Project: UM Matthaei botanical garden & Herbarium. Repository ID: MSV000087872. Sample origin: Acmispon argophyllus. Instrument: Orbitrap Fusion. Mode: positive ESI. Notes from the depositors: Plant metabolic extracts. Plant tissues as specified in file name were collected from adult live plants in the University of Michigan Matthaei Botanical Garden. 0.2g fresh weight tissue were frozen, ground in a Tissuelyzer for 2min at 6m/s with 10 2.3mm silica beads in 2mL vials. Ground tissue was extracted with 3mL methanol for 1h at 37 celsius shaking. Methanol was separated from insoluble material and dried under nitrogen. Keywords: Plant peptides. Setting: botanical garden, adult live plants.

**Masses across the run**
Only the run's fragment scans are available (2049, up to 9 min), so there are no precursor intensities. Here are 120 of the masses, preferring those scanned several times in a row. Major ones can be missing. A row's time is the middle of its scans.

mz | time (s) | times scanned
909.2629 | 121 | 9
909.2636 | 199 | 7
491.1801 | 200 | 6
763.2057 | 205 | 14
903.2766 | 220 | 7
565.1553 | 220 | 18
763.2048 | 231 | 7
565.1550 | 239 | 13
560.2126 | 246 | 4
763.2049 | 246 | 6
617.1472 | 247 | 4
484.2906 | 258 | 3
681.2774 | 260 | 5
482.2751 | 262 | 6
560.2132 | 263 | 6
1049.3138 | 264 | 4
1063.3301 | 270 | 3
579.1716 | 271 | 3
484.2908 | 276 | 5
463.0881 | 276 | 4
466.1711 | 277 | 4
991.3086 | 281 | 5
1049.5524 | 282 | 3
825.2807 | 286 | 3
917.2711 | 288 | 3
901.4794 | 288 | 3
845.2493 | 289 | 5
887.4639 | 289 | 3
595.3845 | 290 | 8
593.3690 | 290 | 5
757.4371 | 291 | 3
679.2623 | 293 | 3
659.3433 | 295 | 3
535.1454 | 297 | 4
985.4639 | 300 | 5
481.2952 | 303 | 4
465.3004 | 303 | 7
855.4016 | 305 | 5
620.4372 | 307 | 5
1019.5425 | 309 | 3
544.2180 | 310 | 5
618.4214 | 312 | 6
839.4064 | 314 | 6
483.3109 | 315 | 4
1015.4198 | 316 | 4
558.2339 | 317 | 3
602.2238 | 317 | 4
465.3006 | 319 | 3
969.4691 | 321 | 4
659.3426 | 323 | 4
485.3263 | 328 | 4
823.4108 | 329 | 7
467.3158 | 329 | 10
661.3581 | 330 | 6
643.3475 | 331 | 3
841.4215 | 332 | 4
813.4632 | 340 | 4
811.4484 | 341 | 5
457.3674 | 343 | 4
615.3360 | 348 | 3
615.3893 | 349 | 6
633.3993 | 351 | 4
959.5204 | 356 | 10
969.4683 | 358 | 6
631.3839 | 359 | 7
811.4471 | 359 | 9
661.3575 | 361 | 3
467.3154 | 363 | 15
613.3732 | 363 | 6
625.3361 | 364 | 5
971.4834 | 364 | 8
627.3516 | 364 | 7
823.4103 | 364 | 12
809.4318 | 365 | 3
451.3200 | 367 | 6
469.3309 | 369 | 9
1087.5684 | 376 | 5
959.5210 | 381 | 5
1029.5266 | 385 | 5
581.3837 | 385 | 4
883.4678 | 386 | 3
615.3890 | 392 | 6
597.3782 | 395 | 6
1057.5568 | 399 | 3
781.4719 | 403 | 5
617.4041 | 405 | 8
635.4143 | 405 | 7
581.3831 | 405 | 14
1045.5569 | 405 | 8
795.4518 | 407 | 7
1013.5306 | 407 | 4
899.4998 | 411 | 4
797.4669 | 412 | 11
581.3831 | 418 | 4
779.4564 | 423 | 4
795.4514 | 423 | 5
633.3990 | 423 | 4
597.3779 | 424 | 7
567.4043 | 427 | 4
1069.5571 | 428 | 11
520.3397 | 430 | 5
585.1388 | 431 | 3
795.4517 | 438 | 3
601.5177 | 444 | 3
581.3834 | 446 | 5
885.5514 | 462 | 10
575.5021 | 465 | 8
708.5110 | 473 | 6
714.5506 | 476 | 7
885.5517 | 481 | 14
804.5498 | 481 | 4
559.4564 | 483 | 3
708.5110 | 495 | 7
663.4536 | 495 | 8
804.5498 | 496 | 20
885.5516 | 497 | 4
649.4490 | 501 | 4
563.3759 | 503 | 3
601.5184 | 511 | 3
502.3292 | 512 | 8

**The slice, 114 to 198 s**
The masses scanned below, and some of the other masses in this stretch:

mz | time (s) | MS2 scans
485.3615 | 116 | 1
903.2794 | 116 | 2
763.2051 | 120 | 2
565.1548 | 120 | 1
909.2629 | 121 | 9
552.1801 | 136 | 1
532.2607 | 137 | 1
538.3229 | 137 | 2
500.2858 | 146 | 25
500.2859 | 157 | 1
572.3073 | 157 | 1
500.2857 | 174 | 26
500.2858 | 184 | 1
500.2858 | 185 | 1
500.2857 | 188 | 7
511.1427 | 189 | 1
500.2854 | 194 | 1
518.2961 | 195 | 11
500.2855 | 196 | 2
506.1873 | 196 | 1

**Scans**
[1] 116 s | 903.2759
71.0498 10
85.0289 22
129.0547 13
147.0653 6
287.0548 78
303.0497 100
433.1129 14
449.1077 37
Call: [M+H]+ of C39H50O24: CC1OC(OCC2OC(Oc3c(-c4ccc(O)cc4)oc4cc(OC5OC(CO)C(O)C(O)C5OC5OC(C)C(O)C(O)C5O)cc(O)c4c3=O)C(O)C(O)C2O)C(O)C(O)C1O, or an isomer much like it. Class: Flavonoids.
Peak assignments:
- 449.1077 C21H21O11+
- 433.1129 C21H21O10+
- 303.0497 C15H11O7+
- 287.0548 C15H11O6+
- 147.0653 C6H11O4+
- 129.0547 C6H9O3+
- 85.0289 C4H5O2+
- 71.0498 C4H7O+

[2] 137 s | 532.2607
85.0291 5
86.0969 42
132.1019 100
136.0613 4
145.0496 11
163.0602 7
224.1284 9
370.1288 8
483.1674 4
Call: Formula candidates: C21H42NO14+ 0.68. If C21H42NO14+: assigned ions: 224.1284 C12H18NO3+, 163.0602 C6H11O5+, 145.0496 C6H9O4+, 85.0291 C4H5O2+. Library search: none.

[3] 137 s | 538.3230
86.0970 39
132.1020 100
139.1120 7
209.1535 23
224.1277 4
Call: Formula candidates: C25H48NO11+ 0.71. If C25H48NO11+: fragments: 224.1277 C12H18NO3+, 209.1535 C13H21O2+, 139.1120 C9H15O+. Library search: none.

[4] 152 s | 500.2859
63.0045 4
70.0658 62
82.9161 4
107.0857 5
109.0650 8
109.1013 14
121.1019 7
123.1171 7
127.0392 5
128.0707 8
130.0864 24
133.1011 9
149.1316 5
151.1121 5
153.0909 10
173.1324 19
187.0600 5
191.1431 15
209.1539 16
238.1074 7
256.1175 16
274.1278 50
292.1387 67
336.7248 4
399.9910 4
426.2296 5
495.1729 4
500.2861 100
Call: Formula candidates: C25H42NO9+ 0.77. If C25H42NO9+: fragments: 292.1387 C12H22NO7+, 274.1278 C12H20NO6+, 256.1175 C12H18NO5+, 238.1074 C12H16NO4+, 209.1539 C13H21O2+, 191.1431 C13H19O+, 187.0600 C8H11O5+, 173.1324 C13H17+, 153.0909 C9H13O2+, 151.1121 C10H15O+, 133.1011 C10H13+, 127.0392 C6H7O3+, 123.1171 C9H15+, 121.1019 C9H13+, 109.1013 C8H13+, 109.0650 C7H9O+, 107.0857 C8H11+. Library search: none.

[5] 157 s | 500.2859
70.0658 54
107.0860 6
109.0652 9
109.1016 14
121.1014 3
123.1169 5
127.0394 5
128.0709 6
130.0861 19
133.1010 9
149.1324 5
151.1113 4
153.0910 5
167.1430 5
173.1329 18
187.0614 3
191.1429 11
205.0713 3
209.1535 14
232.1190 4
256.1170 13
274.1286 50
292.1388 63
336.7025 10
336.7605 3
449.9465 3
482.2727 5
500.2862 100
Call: Level 4: C25H42NO9+.
Peak assignments:
- 500.2862 precursor
- 292.1388 C12H22NO7+
- 274.1286 C12H20NO6+
- 256.1170 C12H18NO5+
- 232.1190 C10H18NO5+
- 209.1535 C13H21O2+
- 205.0713 C8H13O6+
- 191.1429 C13H19O+
- 187.0614 C8H11O5+
- 173.1329 C13H17+
- 167.1430 C11H19O+
- 153.0910 C9H13O2+
- 151.1113 C10H15O+
- 133.1010 C10H13+
- 130.0861 C6H12NO2+
- 128.0709 C6H10NO2+
- 127.0394 C6H7O3+
- 123.1169 C9H15+
- 121.1014 C9H13+
- 109.1016 C8H13+
- 109.0652 C7H9O+
- 107.0860 C8H11+
- 70.0658 C4H8N+

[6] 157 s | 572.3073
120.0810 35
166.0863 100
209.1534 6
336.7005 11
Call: Formula candidates: C28H46NO11+ 0.50. If C28H46NO11+: assigned product ions: 209.1534 C13H21O2+, 166.0863 C9H12NO2+. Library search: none.

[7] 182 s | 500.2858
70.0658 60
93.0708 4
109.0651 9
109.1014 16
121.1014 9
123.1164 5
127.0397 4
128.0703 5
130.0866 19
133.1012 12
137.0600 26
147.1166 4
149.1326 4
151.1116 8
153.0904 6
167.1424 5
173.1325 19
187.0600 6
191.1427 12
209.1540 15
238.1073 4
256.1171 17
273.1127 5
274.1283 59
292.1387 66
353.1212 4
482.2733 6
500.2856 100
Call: Precursor ion composition C25H42NO9+; no structure assigned.
Peak assignments:
- 500.2856 precursor
- 482.2733 C25H40NO8+ (loss of H2O)
- 292.1387 C12H22NO7+
- 274.1283 C12H20NO6+
- 273.1127 C16H17O4+
- 256.1171 C12H18NO5+
- 238.1073 C12H16NO4+
- 209.1540 C13H21O2+
- 191.1427 C13H19O+
- 187.0600 C8H11O5+
- 173.1325 C13H17+
- 167.1424 C11H19O+
- 153.0904 C9H13O2+
- 151.1116 C10H15O+
- 147.1166 C11H15+
- 137.0600 C8H9O2+
- 133.1012 C10H13+
- 130.0866 C6H12NO2+
- 128.0703 C6H10NO2+
- 127.0397 C6H7O3+
- 123.1164 C9H15+
- 121.1014 C9H13+
- 109.1014 C8H13+
- 109.0651 C7H9O+
- 93.0708 C7H9+
- 70.0658 C4H8N+

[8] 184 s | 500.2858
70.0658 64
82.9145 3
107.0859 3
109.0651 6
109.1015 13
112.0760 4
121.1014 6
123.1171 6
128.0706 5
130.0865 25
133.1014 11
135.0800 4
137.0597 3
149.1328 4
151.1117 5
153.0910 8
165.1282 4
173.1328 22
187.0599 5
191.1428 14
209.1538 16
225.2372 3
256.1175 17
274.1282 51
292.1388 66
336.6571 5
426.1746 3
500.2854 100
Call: Level 4: C25H42NO9+.
Peak assignments:
- 500.2854 precursor
- 292.1388 C12H22NO7+
- 274.1282 C12H20NO6+
- 256.1175 C12H18NO5+
- 209.1538 C13H21O2+
- 191.1428 C13H19O+
- 187.0599 C8H11O5+
- 173.1328 C13H17+
- 165.1282 C11H17O+
- 153.0910 C9H13O2+
- 151.1117 C10H15O+
- 137.0597 C8H9O2+
- 135.0800 C9H11O+
- 133.1014 C10H13+
- 130.0865 C6H12NO2+
- 128.0706 C6H10NO2+
- 123.1171 C9H15+
- 121.1014 C9H13+
- 112.0760 C6H10NO+
- 109.1015 C8H13+
- 109.0651 C7H9O+
- 107.0859 C8H11+
- 70.0658 C4H8N+

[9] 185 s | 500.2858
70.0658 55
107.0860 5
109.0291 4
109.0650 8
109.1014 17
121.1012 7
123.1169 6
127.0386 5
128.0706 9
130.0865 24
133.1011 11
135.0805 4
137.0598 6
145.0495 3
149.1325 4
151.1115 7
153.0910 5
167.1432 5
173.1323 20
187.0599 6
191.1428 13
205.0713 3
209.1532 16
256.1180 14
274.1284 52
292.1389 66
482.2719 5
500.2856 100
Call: Precursor ion composition C25H42NO9+; no structure assigned.
Peak assignments:
- 500.2856 precursor
- 292.1389 C12H22NO7+
- 274.1284 C12H20NO6+
- 256.1180 C12H18NO5+
- 209.1532 C13H21O2+
- 205.0713 C8H13O6+
- 191.1428 C13H19O+
- 187.0599 C8H11O5+
- 173.1323 C13H17+
- 167.1432 C11H19O+
- 153.0910 C9H13O2+
- 151.1115 C10H15O+
- 145.0495 C6H9O4+
- 137.0598 C8H9O2+
- 135.0805 C9H11O+
- 133.1011 C10H13+
- 130.0865 C6H12NO2+
- 128.0706 C6H10NO2+
- 127.0386 C6H7O3+
- 123.1169 C9H15+
- 121.1012 C9H13+
- 109.1014 C8H13+
- 109.0650 C7H9O+
- 109.0291 C6H5O2+
- 107.0860 C8H11+
- 70.0658 C4H8N+

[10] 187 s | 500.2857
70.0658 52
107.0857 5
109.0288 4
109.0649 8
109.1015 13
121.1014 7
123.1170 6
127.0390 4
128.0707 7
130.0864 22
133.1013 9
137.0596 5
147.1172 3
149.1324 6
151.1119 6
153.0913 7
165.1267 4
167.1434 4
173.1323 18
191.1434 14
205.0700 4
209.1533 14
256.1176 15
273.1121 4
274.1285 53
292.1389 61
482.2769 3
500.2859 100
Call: Level 4: C25H42NO9+.
Peak assignments:
- 500.2859 precursor
- 482.2769 C25H40NO8+ (loss of H2O)
- 292.1389 C12H22NO7+
- 274.1285 C12H20NO6+
- 273.1121 C16H17O4+
- 256.1176 C12H18NO5+
- 209.1533 C13H21O2+
- 205.0700 C8H13O6+
- 191.1434 C13H19O+
- 173.1323 C13H17+
- 167.1434 C11H19O+
- 165.1267 C11H17O+
- 153.0913 C9H13O2+
- 151.1119 C10H15O+
- 147.1172 C11H15+
- 137.0596 C8H9O2+
- 133.1013 C10H13+
- 130.0864 C6H12NO2+
- 128.0707 C6H10NO2+
- 127.0390 C6H7O3+
- 123.1170 C9H15+
- 121.1014 C9H13+
- 109.1015 C8H13+
- 109.0649 C7H9O+
- 109.0288 C6H5O2+
- 107.0857 C8H11+
- 70.0658 C4H8N+

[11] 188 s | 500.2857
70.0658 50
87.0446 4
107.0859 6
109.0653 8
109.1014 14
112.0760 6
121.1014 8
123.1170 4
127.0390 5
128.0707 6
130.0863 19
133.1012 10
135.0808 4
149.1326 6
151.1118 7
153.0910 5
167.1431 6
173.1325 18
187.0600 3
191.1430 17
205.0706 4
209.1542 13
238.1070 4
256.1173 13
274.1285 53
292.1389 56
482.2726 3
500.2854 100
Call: Formula only (level 4): ion C25H42NO9+; adduct uncertain.
Peak assignments:
- 500.2854 precursor
- 292.1389 C12H22NO7+
- 274.1285 C12H20NO6+
- 256.1173 C12H18NO5+
- 238.1070 C12H16NO4+
- 209.1542 C13H21O2+
- 205.0706 C8H13O6+
- 191.1430 C13H19O+
- 187.0600 C8H11O5+
- 173.1325 C13H17+
- 167.1431 C11H19O+
- 153.0910 C9H13O2+
- 151.1118 C10H15O+
- 135.0808 C9H11O+
- 133.1012 C10H13+
- 130.0863 C6H12NO2+
- 128.0707 C6H10NO2+
- 127.0390 C6H7O3+
- 123.1170 C9H15+
- 121.1014 C9H13+
- 112.0760 C6H10NO+
- 109.1014 C8H13+
- 109.0653 C7H9O+
- 107.0859 C8H11+
- 87.0446 C4H7O2+
- 70.0658 C4H8N+

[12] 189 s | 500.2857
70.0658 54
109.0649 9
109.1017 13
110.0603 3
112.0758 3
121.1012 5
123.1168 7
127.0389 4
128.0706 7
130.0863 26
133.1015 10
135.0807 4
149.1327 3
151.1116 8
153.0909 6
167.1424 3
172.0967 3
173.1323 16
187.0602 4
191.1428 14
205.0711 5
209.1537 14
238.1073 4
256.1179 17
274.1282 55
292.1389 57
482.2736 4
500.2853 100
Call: Formula only (level 4): ion C25H42NO9+; adduct uncertain.
Peak assignments:
- 500.2853 precursor
- 482.2736 C25H40NO8+ (loss of H2O)
- 292.1389 C12H22NO7+
- 274.1282 C12H20NO6+
- 256.1179 C12H18NO5+
- 238.1073 C12H16NO4+
- 209.1537 C13H21O2+
- 205.0711 C8H13O6+
- 191.1428 C13H19O+
- 187.0602 C8H11O5+
- 173.1323 C13H17+
- 172.0967 C8H14NO3+
- 167.1424 C11H19O+
- 153.0909 C9H13O2+
- 151.1116 C10H15O+
- 135.0807 C9H11O+
- 133.1015 C10H13+
- 130.0863 C6H12NO2+
- 128.0706 C6H10NO2+
- 127.0389 C6H7O3+
- 123.1168 C9H15+
- 121.1012 C9H13+
- 112.0758 C6H10NO+
- 110.0603 C6H8NO+
- 109.1017 C8H13+
- 109.0649 C7H9O+
- 70.0658 C4H8N+

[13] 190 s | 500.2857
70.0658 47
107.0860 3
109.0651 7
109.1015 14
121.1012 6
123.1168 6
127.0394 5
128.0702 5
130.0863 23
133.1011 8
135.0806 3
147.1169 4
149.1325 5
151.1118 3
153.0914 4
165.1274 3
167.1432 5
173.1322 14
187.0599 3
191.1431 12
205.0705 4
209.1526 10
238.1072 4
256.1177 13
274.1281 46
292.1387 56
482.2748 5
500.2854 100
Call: The ion is best explained as C25H42NO9+.
Peak assignments:
- 500.2854 precursor
- 482.2748 C25H40NO8+ (loss of H2O)
- 292.1387 C12H22NO7+
- 274.1281 C12H20NO6+
- 256.1177 C12H18NO5+
- 238.1072 C12H16NO4+
- 205.0705 C8H13O6+
- 191.1431 C13H19O+
- 187.0599 C8H11O5+
- 173.1322 C13H17+
- 167.1432 C11H19O+
- 165.1274 C11H17O+
- 153.0914 C9H13O2+
- 151.1118 C10H15O+
- 147.1169 C11H15+
- 135.0806 C9H11O+
- 133.1011 C10H13+
- 130.0863 C6H12NO2+
- 128.0702 C6H10NO2+
- 127.0394 C6H7O3+
- 123.1168 C9H15+
- 121.1012 C9H13+
- 109.1015 C8H13+
- 109.0651 C7H9O+
- 107.0860 C8H11+
- 70.0658 C4H8N+

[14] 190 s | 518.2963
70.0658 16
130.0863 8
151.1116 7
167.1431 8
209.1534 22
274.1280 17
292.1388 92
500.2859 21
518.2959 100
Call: Ion C25H44NO10+; neutral C25H43NO10, RDBE 5; structure open.
Peak assignments:
- 518.2959 precursor
- 500.2859 C25H42NO9+ (loss of H2O)
- 292.1388 C12H22NO7+
- 274.1280 C12H20NO6+
- 209.1534 C13H21O2+
- 167.1431 C11H19O+
- 151.1116 C10H15O+
- 130.0863 C6H12NO2+
- 70.0658 C4H8N+

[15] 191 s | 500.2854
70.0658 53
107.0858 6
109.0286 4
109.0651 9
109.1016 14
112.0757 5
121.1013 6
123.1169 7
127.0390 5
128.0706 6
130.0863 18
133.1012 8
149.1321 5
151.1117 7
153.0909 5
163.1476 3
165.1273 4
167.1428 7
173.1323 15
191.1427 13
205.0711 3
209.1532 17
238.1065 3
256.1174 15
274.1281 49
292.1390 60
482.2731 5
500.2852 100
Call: Level 4: C25H42NO9+.
Peak assignments:
- 500.2852 precursor
- 482.2731 C25H40NO8+ (loss of H2O)
- 292.1390 C12H22NO7+
- 274.1281 C12H20NO6+
- 256.1174 C12H18NO5+
- 238.1065 C12H16NO4+
- 209.1532 C13H21O2+
- 205.0711 C8H13O6+
- 191.1427 C13H19O+
- 173.1323 C13H17+
- 167.1428 C11H19O+
- 165.1273 C11H17O+
- 163.1476 C12H19+
- 153.0909 C9H13O2+
- 151.1117 C10H15O+
- 133.1012 C10H13+
- 130.0863 C6H12NO2+
- 128.0706 C6H10NO2+
- 127.0390 C6H7O3+
- 123.1169 C9H15+
- 121.1013 C9H13+
- 112.0757 C6H10NO+
- 109.1016 C8H13+
- 109.0651 C7H9O+
- 109.0286 C6H5O2+
- 107.0858 C8H11+
- 70.0658 C4H8N+

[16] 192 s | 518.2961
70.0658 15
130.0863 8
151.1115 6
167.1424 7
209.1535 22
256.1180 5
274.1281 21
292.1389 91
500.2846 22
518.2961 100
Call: Formula only (level 4): C25H43NO10, [M+H]+.
Peak assignments:
- 518.2961 precursor
- 500.2846 C25H42NO9+ (loss of H2O)
- 292.1389 C12H22NO7+
- 274.1281 C12H20NO6+
- 256.1180 C12H18NO5+
- 209.1535 C13H21O2+
- 167.1424 C11H19O+
- 151.1115 C10H15O+
- 130.0863 C6H12NO2+
- 70.0658 C4H8N+

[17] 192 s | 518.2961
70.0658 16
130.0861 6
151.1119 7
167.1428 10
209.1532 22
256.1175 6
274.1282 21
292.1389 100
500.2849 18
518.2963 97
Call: Ion C25H44NO10+; neutral C25H43NO10, RDBE 5; structure open.
Peak assignments:
- 518.2963 precursor
- 500.2849 C25H42NO9+ (loss of H2O)
- 292.1389 C12H22NO7+
- 274.1282 C12H20NO6+
- 256.1175 C12H18NO5+
- 209.1532 C13H21O2+
- 167.1428 C11H19O+
- 151.1119 C10H15O+
- 130.0861 C6H12NO2+
- 70.0658 C4H8N+

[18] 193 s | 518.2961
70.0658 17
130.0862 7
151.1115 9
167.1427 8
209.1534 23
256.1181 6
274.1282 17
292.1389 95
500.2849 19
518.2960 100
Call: Formula C25H43NO10 ([M+H]+), rings plus double bonds: 5. No structure assigned.
Peak assignments:
- 518.2960 precursor
- 500.2849 C25H42NO9+ (loss of H2O)
- 292.1389 C12H22NO7+
- 274.1282 C12H20NO6+
- 256.1181 C12H18NO5+
- 209.1534 C13H21O2+
- 167.1427 C11H19O+
- 151.1115 C10H15O+
- 130.0862 C6H12NO2+
- 70.0658 C4H8N+

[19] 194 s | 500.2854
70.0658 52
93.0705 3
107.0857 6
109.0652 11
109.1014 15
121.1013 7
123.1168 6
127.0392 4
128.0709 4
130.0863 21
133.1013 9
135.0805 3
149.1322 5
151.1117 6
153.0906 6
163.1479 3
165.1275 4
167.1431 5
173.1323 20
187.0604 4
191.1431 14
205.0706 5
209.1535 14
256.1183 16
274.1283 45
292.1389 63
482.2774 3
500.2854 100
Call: Precursor ion composition C25H42NO9+; no structure assigned.
Peak assignments:
- 500.2854 precursor
- 482.2774 C25H40NO8+ (loss of H2O)
- 292.1389 C12H22NO7+
- 274.1283 C12H20NO6+
- 256.1183 C12H18NO5+
- 209.1535 C13H21O2+
- 205.0706 C8H13O6+
- 191.1431 C13H19O+
- 187.0604 C8H11O5+
- 173.1323 C13H17+
- 167.1431 C11H19O+
- 165.1275 C11H17O+
- 163.1479 C12H19+
- 153.0906 C9H13O2+
- 151.1117 C10H15O+
- 135.0805 C9H11O+
- 133.1013 C10H13+
- 130.0863 C6H12NO2+
- 128.0709 C6H10NO2+
- 127.0392 C6H7O3+
- 123.1168 C9H15+
- 121.1013 C9H13+
- 109.1014 C8H13+
- 109.0652 C7H9O+
- 107.0857 C8H11+
- 93.0705 C7H9+
- 70.0658 C4H8N+

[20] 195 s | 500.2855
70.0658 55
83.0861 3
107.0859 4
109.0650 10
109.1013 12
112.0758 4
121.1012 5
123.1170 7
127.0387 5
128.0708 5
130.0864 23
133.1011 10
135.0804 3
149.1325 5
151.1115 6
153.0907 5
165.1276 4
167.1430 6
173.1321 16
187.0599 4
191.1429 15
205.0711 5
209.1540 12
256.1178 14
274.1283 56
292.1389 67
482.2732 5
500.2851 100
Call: Precursor ion composition C25H42NO9+; no structure assigned.
Peak assignments:
- 500.2851 precursor
- 482.2732 C25H40NO8+ (loss of H2O)
- 292.1389 C12H22NO7+
- 274.1283 C12H20NO6+
- 256.1178 C12H18NO5+
- 209.1540 C13H21O2+
- 205.0711 C8H13O6+
- 191.1429 C13H19O+
- 187.0599 C8H11O5+
- 173.1321 C13H17+
- 167.1430 C11H19O+
- 165.1276 C11H17O+
- 153.0907 C9H13O2+
- 151.1115 C10H15O+
- 135.0804 C9H11O+
- 133.1011 C10H13+
- 130.0864 C6H12NO2+
- 128.0708 C6H10NO2+
- 127.0387 C6H7O3+
- 123.1170 C9H15+
- 121.1012 C9H13+
- 112.0758 C6H10NO+
- 109.1013 C8H13+
- 109.0650 C7H9O+
- 107.0859 C8H11+
- 83.0861 C6H11+
- 70.0658 C4H8N+

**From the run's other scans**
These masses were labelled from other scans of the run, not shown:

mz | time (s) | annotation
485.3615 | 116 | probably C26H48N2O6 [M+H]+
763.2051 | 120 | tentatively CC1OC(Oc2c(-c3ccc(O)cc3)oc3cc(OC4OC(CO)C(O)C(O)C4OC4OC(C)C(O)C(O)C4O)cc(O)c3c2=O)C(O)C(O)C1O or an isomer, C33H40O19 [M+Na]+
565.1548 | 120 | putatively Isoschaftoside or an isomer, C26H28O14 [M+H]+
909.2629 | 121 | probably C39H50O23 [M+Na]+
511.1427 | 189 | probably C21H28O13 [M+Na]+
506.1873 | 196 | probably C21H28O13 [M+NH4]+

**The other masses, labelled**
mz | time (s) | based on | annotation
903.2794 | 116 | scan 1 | CC1OC(OCC2OC(Oc3c(-c4ccc(O)cc4)oc4cc(OC5OC(CO)C(O)C(O)C5OC5OC(C)C(O)C(O)C5O)cc(O)c4c3=O)C(O)C(O)C2O)C(O)C(O)C1O or an isomer, C39H50O24 [M+H]+
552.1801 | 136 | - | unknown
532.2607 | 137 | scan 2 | unknown
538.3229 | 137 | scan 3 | unknown
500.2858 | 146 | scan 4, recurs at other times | unknown (perhaps background, or a peak's tail)
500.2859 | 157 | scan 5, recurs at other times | C25H42NO9+ (perhaps background, or a peak's tail)
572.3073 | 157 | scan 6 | unknown
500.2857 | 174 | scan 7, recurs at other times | C25H42NO9+ (perhaps background, or a peak's tail)
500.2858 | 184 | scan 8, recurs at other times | C25H42NO9+ (perhaps background, or a peak's tail)
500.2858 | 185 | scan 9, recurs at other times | C25H42NO9+ (perhaps background, or a peak's tail)
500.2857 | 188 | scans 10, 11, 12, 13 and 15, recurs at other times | C25H42NO9+ (perhaps background, or a peak's tail)
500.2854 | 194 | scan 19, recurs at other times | C25H42NO9+ (perhaps background, or a peak's tail)
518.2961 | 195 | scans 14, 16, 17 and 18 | probably C25H43NO10 [M+H]+
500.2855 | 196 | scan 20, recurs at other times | C25H42NO9+ (perhaps background, or a peak's tail)